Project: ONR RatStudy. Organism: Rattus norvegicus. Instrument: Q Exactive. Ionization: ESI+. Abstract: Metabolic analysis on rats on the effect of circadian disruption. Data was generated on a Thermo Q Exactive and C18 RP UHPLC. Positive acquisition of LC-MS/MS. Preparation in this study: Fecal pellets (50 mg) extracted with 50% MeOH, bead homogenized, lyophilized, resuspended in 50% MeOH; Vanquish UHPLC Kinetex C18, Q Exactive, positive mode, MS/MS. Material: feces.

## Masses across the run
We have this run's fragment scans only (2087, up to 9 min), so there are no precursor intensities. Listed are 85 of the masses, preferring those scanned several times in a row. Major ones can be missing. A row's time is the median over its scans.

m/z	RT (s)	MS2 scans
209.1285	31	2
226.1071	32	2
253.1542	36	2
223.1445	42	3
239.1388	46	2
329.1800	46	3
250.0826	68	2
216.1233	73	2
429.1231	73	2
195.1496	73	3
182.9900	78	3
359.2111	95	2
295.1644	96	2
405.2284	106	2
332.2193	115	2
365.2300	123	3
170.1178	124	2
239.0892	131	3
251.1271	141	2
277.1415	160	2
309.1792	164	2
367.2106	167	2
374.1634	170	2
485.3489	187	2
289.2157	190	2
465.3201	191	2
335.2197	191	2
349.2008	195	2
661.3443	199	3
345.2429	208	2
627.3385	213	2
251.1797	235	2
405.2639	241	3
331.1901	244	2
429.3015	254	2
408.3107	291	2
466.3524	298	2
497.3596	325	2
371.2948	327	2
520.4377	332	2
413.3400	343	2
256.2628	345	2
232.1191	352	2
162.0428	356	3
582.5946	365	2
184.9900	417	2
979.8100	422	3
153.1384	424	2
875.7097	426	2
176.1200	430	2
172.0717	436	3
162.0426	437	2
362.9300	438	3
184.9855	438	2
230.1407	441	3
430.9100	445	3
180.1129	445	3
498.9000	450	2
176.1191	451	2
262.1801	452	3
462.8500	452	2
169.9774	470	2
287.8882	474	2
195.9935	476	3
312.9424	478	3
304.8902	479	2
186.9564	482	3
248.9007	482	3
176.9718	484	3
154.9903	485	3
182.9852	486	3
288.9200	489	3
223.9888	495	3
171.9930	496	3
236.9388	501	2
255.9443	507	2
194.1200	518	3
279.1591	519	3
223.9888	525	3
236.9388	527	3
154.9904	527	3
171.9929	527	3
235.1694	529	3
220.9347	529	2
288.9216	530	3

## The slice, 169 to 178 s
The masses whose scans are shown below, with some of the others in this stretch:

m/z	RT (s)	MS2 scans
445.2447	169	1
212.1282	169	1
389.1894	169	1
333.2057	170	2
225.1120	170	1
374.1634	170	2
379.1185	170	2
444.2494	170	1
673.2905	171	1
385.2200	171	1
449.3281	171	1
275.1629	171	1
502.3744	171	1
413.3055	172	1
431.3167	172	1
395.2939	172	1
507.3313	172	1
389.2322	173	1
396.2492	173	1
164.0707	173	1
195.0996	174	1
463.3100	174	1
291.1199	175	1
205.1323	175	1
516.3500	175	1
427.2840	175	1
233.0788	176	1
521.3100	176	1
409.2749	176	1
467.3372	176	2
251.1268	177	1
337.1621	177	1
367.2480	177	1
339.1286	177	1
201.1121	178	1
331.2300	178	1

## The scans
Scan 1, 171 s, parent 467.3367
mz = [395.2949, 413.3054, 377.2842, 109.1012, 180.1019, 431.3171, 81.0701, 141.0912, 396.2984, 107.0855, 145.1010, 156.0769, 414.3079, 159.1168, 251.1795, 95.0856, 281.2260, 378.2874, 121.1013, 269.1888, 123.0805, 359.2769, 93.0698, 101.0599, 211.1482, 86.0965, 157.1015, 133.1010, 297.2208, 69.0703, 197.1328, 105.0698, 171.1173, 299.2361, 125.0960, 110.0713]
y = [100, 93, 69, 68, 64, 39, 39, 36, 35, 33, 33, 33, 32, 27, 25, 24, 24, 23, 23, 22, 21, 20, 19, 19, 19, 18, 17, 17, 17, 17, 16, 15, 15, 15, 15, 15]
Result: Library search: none. Formula: undetermined. Losses from the precursor: 2 H2O to 431.3171, 3 H2O to 413.3054. Low-mass fragments fit 171.1173 C13H15+, 159.1168 C12H15+, 157.1015 C12H13+, 145.1010 C11H13+, 133.1010 C10H13+, 121.1013 C9H13+, 109.1012 C8H13+, 107.0855 C8H11+, 105.0698 C8H9+, 95.0856 C7H11+, 93.0698 C7H9+, 86.0965 C5H12N+, 81.0701 C6H9+, 69.0703 C5H9+. Possible markers: 86.0965 (leucine or isoleucine immonium).

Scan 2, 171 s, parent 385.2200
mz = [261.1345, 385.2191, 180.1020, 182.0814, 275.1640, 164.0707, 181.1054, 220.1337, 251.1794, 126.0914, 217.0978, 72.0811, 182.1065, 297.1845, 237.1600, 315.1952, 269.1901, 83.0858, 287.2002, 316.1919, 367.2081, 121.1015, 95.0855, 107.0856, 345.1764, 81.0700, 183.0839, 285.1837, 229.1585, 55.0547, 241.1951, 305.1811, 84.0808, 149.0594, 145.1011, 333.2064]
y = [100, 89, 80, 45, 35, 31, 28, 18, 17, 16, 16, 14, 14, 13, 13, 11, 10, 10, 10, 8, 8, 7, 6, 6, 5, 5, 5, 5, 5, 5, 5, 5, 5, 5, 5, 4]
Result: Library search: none. Formula: undetermined. Low-mass fragments fit 121.1015 C9H13+, 107.0856 C8H11+, 95.0855 C7H11+, 83.0858 C6H11+, 81.0700 C6H9+, 72.0811 C4H10N+, 55.0547 C4H7+.

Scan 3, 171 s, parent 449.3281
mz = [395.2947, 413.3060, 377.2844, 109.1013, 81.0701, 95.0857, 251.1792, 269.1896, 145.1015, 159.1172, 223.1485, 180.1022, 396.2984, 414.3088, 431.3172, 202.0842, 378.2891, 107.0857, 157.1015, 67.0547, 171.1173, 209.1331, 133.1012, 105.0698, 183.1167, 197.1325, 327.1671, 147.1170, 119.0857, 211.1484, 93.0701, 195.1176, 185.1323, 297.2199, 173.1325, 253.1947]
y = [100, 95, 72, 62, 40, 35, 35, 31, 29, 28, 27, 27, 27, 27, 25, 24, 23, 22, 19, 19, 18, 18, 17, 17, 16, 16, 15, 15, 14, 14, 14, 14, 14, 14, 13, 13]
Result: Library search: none. Formula: undetermined. Losses from the precursor: H2O to 431.3172, 2 H2O to 413.3060, 3 H2O to 395.2947. Low-mass fragments fit 173.1325 C13H17+, 171.1173 C13H15+, 159.1172 C12H15+, 157.1015 C12H13+, 147.1170 C11H15+, 145.1015 C11H13+, 133.1012 C10H13+, 119.0857 C9H11+, 109.1013 C8H13+, 107.0857 C8H11+, 105.0698 C8H9+, 95.0857 C7H11+, 93.0701 C7H9+, 81.0701 C6H9+, 67.0547 C5H7+.

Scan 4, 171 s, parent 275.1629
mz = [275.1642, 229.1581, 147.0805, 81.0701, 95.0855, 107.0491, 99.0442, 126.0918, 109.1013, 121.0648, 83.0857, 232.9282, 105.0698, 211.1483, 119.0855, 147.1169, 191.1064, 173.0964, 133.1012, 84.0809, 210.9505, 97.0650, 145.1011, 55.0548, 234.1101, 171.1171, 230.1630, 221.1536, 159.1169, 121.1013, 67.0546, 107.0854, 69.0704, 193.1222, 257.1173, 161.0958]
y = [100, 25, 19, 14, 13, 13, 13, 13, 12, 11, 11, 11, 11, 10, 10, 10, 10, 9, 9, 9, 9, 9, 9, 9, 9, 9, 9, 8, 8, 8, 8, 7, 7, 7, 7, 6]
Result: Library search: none. Formula: undetermined. Losses from the precursor: CH2O2 to 229.1581. Low-mass fragments fit 171.1171 C13H15+, 159.1169 C12H15+, 147.1169 C11H15+, 145.1011 C11H13+, 133.1012 C10H13+, 121.1013 C9H13+, 119.0855 C9H11+, 109.1013 C8H13+, 107.0854 C8H11+, 105.0698 C8H9+, 95.0855 C7H11+, 84.0809 C5H10N+, 83.0857 C6H11+, 81.0701 C6H9+, 69.0704 C5H9+, 67.0546 C5H7+, 55.0548 C4H7+. Possible markers: 84.0809 (lysine or pipecolate immonium).

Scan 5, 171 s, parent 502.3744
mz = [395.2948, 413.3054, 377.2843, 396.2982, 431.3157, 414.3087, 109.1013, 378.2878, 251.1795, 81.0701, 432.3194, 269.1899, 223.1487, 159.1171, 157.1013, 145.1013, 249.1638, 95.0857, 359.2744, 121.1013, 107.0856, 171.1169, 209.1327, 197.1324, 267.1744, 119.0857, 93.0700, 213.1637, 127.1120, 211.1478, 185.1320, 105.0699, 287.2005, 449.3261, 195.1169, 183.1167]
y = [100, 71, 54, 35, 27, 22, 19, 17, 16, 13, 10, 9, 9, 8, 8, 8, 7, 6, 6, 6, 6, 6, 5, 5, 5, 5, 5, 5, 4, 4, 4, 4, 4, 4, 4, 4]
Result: Ion formula C27H52NO7+; adduct and structure open.

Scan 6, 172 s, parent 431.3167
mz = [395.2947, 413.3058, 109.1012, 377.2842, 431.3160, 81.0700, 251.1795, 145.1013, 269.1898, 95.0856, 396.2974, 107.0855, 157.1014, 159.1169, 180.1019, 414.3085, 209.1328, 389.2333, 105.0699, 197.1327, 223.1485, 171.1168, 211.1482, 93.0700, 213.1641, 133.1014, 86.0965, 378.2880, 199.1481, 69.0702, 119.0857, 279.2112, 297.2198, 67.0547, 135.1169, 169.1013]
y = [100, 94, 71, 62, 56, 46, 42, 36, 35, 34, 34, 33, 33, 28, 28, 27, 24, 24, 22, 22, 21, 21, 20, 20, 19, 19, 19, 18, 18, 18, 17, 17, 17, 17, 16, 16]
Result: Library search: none. Formula: undetermined. Losses from the precursor: H2O to 413.3058, 2 H2O to 395.2947, 3 H2O to 377.2842. Low-mass fragments fit 171.1168 C13H15+, 169.1013 C13H13+, 159.1169 C12H15+, 157.1014 C12H13+, 145.1013 C11H13+, 135.1169 C10H15+, 133.1014 C10H13+, 119.0857 C9H11+, 109.1012 C8H13+, 107.0855 C8H11+, 105.0699 C8H9+, 95.0856 C7H11+, 93.0700 C7H9+, 86.0965 C5H12N+, 81.0700 C6H9+, 69.0702 C5H9+, 67.0547 C5H7+. Possible markers: 86.0965 (leucine or isoleucine immonium).

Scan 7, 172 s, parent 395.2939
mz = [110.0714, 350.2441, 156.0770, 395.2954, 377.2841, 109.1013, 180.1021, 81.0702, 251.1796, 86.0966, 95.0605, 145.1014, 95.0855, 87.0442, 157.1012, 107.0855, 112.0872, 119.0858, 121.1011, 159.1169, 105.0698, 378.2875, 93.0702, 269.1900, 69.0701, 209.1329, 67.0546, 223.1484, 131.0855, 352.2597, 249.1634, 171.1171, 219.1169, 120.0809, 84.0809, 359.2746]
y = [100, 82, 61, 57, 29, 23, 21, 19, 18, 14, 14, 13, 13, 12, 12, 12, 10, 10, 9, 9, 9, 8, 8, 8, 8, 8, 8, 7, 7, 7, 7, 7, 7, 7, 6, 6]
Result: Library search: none. Formula: undetermined. Losses from the precursor: H2O to 377.2841. Low-mass fragments fit 171.1171 C13H15+, 159.1169 C12H15+, 157.1012 C12H13+, 145.1014 C11H13+, 131.0855 C10H11+, 121.1011 C9H13+, 120.0809 C8H10N+, 119.0858 C9H11+, 109.1013 C8H13+, 107.0855 C8H11+, 105.0698 C8H9+, 95.0855 C7H11+, 95.0605 C5H7N2+, 93.0702 C7H9+, 87.0442 C4H7O2+, 86.0966 C5H12N+, 84.0809 C5H10N+, 81.0702 C6H9+, 69.0701 C5H9+, 67.0546 C5H7+.

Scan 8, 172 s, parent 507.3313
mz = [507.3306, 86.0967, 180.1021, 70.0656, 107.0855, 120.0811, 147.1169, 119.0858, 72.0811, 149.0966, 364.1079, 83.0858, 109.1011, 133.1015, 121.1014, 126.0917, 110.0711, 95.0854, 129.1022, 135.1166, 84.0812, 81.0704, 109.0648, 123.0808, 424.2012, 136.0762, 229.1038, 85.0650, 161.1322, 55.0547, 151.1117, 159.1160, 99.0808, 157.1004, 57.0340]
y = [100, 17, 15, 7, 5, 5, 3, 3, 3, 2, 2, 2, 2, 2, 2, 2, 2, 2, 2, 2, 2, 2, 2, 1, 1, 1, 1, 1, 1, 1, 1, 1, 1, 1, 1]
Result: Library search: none. Formula: undetermined. Low-mass fragments fit 161.1322 C12H17+, 147.1169 C11H15+, 136.0762 C8H10NO+, 135.1166 C10H15+, 133.1015 C10H13+, 121.1014 C9H13+, 120.0811 C8H10N+, 119.0858 C9H11+, 109.1011 C8H13+, 107.0855 C8H11+, 95.0854 C7H11+, 86.0967 C5H12N+, 84.0812 C5H10N+, 83.0858 C6H11+, 81.0704 C6H9+, 72.0811 C4H10N+, 70.0656 C4H8N+, 57.0340 C3H5O+, 55.0547 C4H7+. Possible markers: 120.0811 (phenylalanine immonium), 86.0967 (leucine or isoleucine immonium), 70.0656 (proline immonium).

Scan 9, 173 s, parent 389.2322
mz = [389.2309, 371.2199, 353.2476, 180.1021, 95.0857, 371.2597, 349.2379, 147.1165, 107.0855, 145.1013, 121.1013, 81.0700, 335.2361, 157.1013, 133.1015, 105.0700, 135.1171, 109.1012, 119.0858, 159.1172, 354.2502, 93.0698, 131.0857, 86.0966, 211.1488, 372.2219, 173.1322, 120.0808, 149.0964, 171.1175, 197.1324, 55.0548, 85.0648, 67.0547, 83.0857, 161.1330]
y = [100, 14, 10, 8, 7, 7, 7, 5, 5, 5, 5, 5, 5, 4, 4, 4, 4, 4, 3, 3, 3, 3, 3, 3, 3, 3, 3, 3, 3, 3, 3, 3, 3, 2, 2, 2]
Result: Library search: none. Formula: undetermined. Low-mass fragments fit 173.1322 C13H17+, 171.1175 C13H15+, 161.1330 C12H17+, 159.1172 C12H15+, 157.1013 C12H13+, 147.1165 C11H15+, 145.1013 C11H13+, 135.1171 C10H15+, 133.1015 C10H13+, 131.0857 C10H11+, 121.1013 C9H13+, 120.0808 C8H10N+, 119.0858 C9H11+, 109.1012 C8H13+, 107.0855 C8H11+, 105.0700 C8H9+, 95.0857 C7H11+, 93.0698 C7H9+, 86.0966 C5H12N+, 83.0857 C6H11+, 81.0700 C6H9+, 67.0547 C5H7+, 55.0548 C4H7+. Possible markers: 120.0808 (phenylalanine immonium), 86.0966 (leucine or isoleucine immonium).

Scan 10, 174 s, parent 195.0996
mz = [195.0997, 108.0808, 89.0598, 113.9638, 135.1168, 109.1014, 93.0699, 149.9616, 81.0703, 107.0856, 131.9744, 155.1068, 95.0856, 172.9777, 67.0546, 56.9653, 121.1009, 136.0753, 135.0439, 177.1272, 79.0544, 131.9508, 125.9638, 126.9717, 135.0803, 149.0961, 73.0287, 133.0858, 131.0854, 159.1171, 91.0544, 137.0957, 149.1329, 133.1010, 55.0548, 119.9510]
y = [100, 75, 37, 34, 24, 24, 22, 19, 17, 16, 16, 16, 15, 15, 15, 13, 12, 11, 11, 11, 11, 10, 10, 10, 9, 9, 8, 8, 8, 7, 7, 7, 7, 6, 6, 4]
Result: Best ion formula, uncertain: C9H16NaO3+. The call may need more than this one scan.

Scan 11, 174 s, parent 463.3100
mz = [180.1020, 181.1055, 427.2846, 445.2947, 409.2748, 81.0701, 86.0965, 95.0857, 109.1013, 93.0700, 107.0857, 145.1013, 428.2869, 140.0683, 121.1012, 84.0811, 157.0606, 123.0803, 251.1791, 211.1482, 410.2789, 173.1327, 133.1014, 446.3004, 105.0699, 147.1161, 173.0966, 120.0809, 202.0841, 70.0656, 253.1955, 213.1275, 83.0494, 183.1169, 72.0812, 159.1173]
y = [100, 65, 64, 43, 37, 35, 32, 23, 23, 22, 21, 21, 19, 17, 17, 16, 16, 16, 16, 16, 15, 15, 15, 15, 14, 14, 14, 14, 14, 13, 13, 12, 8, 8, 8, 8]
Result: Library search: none. Formula: undetermined. Low-mass fragments fit 173.1327 C13H17+, 159.1173 C12H15+, 157.0606 C6H9N2O3+, 145.1013 C11H13+, 133.1014 C10H13+, 121.1012 C9H13+, 120.0809 C8H10N+, 109.1013 C8H13+, 107.0857 C8H11+, 105.0699 C8H9+, 95.0857 C7H11+, 93.0700 C7H9+, 86.0965 C5H12N+, 84.0811 C5H10N+, 81.0701 C6H9+, 72.0812 C4H10N+, 70.0656 C4H8N+. Possible markers: 86.0965 (leucine or isoleucine immonium), 84.0811 (lysine or pipecolate immonium).

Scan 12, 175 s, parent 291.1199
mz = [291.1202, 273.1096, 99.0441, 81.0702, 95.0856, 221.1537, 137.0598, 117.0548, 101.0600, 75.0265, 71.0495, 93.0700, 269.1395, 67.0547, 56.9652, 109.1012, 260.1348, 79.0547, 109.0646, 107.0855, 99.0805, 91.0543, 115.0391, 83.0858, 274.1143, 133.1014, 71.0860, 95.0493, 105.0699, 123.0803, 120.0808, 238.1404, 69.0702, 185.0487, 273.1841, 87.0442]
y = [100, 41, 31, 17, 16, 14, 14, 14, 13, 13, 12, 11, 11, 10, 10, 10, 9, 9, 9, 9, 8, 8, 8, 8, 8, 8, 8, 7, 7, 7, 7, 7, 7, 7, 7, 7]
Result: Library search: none. Tentative formulas, best first: C11H19N2O7+, score 0.42; C14H20NaO5+, score 0.10. Losses from the precursor: H2O to 273.1096. Low-mass fragments fit 133.1014 C10H13+, 120.0808 C8H10N+, 117.0548 C5H9O3+, 115.0391 C5H7O3+, 109.1012 C8H13+, 107.0855 C8H11+, 105.0699 C8H9+, 95.0856 C7H11+, 93.0700 C7H9+, 91.0543 C7H7+, 87.0442 C4H7O2+, 83.0858 C6H11+, 81.0702 C6H9+, 79.0547 C6H7+, 71.0860 C5H11+, 69.0702 C5H9+, 67.0547 C5H7+. Possible markers: 120.0808 (phenylalanine immonium), 91.0543 (benzyl or tropylium).

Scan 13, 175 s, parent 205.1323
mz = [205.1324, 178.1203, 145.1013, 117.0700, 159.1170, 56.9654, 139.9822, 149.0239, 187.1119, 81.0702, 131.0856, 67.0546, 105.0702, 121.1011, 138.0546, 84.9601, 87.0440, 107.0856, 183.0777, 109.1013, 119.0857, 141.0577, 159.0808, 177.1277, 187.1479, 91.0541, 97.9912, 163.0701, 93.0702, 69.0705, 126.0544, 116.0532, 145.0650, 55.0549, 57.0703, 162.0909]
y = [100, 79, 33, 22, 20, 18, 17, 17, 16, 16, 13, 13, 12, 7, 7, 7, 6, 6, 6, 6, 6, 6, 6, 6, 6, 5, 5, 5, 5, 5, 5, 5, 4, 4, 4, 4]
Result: Best ion formula, uncertain: C10H18N2NaO+.
Fragment ions: 55.0549 C4H7+ (loss of C6H11N2NaO); 57.0703 C4H9+ (loss of C6H9N2NaO); 67.0546 C5H7+ (loss of C5H11N2NaO); 69.0705 C5H9+ (loss of C5H9N2NaO); 81.0702 C6H9+ (loss of C4H9N2NaO); 91.0541 C7H7+; 93.0702 C7H9+ (loss of C3H9N2NaO); 105.0702 C8H9+; 107.0856 C8H11+ (loss of C2H7N2NaO); 109.1013 C8H13+ (loss of C2H5N2NaO); 117.0700 C9H9+; 119.0857 C9H11+; 121.1011 C9H13+ (loss of CH5N2NaO); 131.0856 C10H11+; 178.1203 C9H17NNaO+ (loss of HCN); 205.1324 C10H18N2NaO+ precursor

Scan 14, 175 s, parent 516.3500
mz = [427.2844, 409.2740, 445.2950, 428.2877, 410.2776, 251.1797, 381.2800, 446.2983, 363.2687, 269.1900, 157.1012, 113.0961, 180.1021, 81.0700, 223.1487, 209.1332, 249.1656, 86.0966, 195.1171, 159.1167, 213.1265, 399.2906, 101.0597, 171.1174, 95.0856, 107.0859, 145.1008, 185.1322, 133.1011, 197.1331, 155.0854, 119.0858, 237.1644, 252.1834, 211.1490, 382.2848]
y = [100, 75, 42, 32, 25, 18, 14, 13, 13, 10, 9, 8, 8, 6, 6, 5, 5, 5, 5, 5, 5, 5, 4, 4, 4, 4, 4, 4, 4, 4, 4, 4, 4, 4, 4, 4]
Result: Ion C27H50NO8+, likely [M+NH4]+ of C27H46O8; structure open.
Fragment ions: 81.0700 C6H9+; 95.0856 C7H11+; 101.0597 C5H9O2+; 107.0859 C8H11+; 113.0961 C7H13O+; 157.1012 C12H13+; 159.1167 C12H15+; 171.1174 C13H15+; 180.1021 C10H14NO2+; 195.1171 C15H15+; 209.1332 C16H17+; 213.1265 C15H17O+; 223.1487 C17H19+; 249.1656 C19H21+; 251.1797 C19H23+; 269.1900 C19H25O+; 381.2800 C26H37O2+; 399.2906 C26H39O3+; 427.2844 C27H39O4+; 445.2950 C27H41O5+

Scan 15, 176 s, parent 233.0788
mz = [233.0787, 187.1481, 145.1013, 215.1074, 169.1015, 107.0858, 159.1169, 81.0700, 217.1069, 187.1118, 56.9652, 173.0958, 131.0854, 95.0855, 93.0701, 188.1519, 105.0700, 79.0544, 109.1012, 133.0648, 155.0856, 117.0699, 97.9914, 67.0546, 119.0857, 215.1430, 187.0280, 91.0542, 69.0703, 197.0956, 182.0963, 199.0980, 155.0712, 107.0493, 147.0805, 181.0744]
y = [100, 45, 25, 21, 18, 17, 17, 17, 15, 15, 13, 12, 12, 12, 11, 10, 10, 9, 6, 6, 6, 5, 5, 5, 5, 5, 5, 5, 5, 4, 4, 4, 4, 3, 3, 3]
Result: Ion C11H14NaO4+, likely [M+Na]+ of C11H14O4; structure open.

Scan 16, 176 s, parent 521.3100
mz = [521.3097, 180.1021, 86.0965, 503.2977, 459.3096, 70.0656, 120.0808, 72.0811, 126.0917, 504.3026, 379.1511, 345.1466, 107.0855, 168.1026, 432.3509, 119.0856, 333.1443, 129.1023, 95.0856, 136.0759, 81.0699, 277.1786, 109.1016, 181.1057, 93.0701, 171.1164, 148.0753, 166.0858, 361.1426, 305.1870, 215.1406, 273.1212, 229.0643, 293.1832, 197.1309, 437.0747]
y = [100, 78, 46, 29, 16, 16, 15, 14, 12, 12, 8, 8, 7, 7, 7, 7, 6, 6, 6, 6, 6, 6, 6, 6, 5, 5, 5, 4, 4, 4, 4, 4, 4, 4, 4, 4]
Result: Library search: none. Tentative formulas, best first: C24H45N2O10+, score 0.11. Losses from the precursor: H2O to 503.2977. Low-mass fragments fit 171.1164 C13H15+, 120.0808 C8H10N+, 119.0856 C9H11+, 109.1016 C8H13+, 107.0855 C8H11+, 95.0856 C7H11+, 93.0701 C7H9+, 86.0965 C5H12N+, 81.0699 C6H9+, 72.0811 C4H10N+, 70.0656 C4H8N+. Possible markers: 120.0808 (phenylalanine immonium), 86.0965 (leucine or isoleucine immonium), 70.0656 (proline immonium).

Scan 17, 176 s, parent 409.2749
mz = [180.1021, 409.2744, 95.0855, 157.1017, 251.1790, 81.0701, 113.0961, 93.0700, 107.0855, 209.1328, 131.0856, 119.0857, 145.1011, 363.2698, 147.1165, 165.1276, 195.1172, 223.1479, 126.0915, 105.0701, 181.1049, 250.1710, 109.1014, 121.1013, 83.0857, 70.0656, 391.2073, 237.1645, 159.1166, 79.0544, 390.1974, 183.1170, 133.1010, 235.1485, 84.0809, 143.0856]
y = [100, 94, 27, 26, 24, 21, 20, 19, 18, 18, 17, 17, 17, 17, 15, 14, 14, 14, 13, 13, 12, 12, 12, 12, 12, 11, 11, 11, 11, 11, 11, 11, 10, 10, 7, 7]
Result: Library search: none. Formula: undetermined. Losses from the precursor: CH2O2 to 363.2698. Low-mass fragments fit 159.1166 C12H15+, 157.1017 C12H13+, 147.1165 C11H15+, 145.1011 C11H13+, 143.0856 C11H11+, 133.1010 C10H13+, 131.0856 C10H11+, 121.1013 C9H13+, 119.0857 C9H11+, 109.1014 C8H13+, 107.0855 C8H11+, 105.0701 C8H9+, 95.0855 C7H11+, 93.0700 C7H9+, 84.0809 C5H10N+, 83.0857 C6H11+, 81.0701 C6H9+, 79.0544 C6H7+, 70.0656 C4H8N+.

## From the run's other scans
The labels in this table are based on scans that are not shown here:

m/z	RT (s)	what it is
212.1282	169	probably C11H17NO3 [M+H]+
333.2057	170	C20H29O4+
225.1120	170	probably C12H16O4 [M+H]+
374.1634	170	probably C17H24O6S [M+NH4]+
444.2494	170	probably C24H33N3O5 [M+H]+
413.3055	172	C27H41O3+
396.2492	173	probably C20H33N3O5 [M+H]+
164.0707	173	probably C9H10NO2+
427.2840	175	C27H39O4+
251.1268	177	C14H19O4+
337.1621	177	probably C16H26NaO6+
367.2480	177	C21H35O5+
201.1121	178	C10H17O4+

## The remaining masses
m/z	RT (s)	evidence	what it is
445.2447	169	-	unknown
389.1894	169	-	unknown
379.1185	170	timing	probably [M+Na]+ of the molecule that gives 374.1634 (C17H24O6S)
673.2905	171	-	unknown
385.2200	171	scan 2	unknown
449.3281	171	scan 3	unknown
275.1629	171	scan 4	unknown
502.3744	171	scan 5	probably C27H52NO7+
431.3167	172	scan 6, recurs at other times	unknown (perhaps background, or a peak's tail)
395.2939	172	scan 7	unknown
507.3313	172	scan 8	unknown
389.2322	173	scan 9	unknown
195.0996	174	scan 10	tentatively C9H16NaO3+
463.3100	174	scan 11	unknown
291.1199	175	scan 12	unknown
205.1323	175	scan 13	tentatively C10H18N2NaO+
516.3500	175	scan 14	probably C27H46O8 [M+NH4]+
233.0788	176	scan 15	probably C11H14O4 [M+Na]+
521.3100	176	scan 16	unknown
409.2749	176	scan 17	unknown
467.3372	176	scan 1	unknown
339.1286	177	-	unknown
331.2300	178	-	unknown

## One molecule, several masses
- At 170 s, 2 masses probably come from one molecule, C17H24O6S: 374.1634 [M+NH4]+ and 379.1185 [M+Na]+.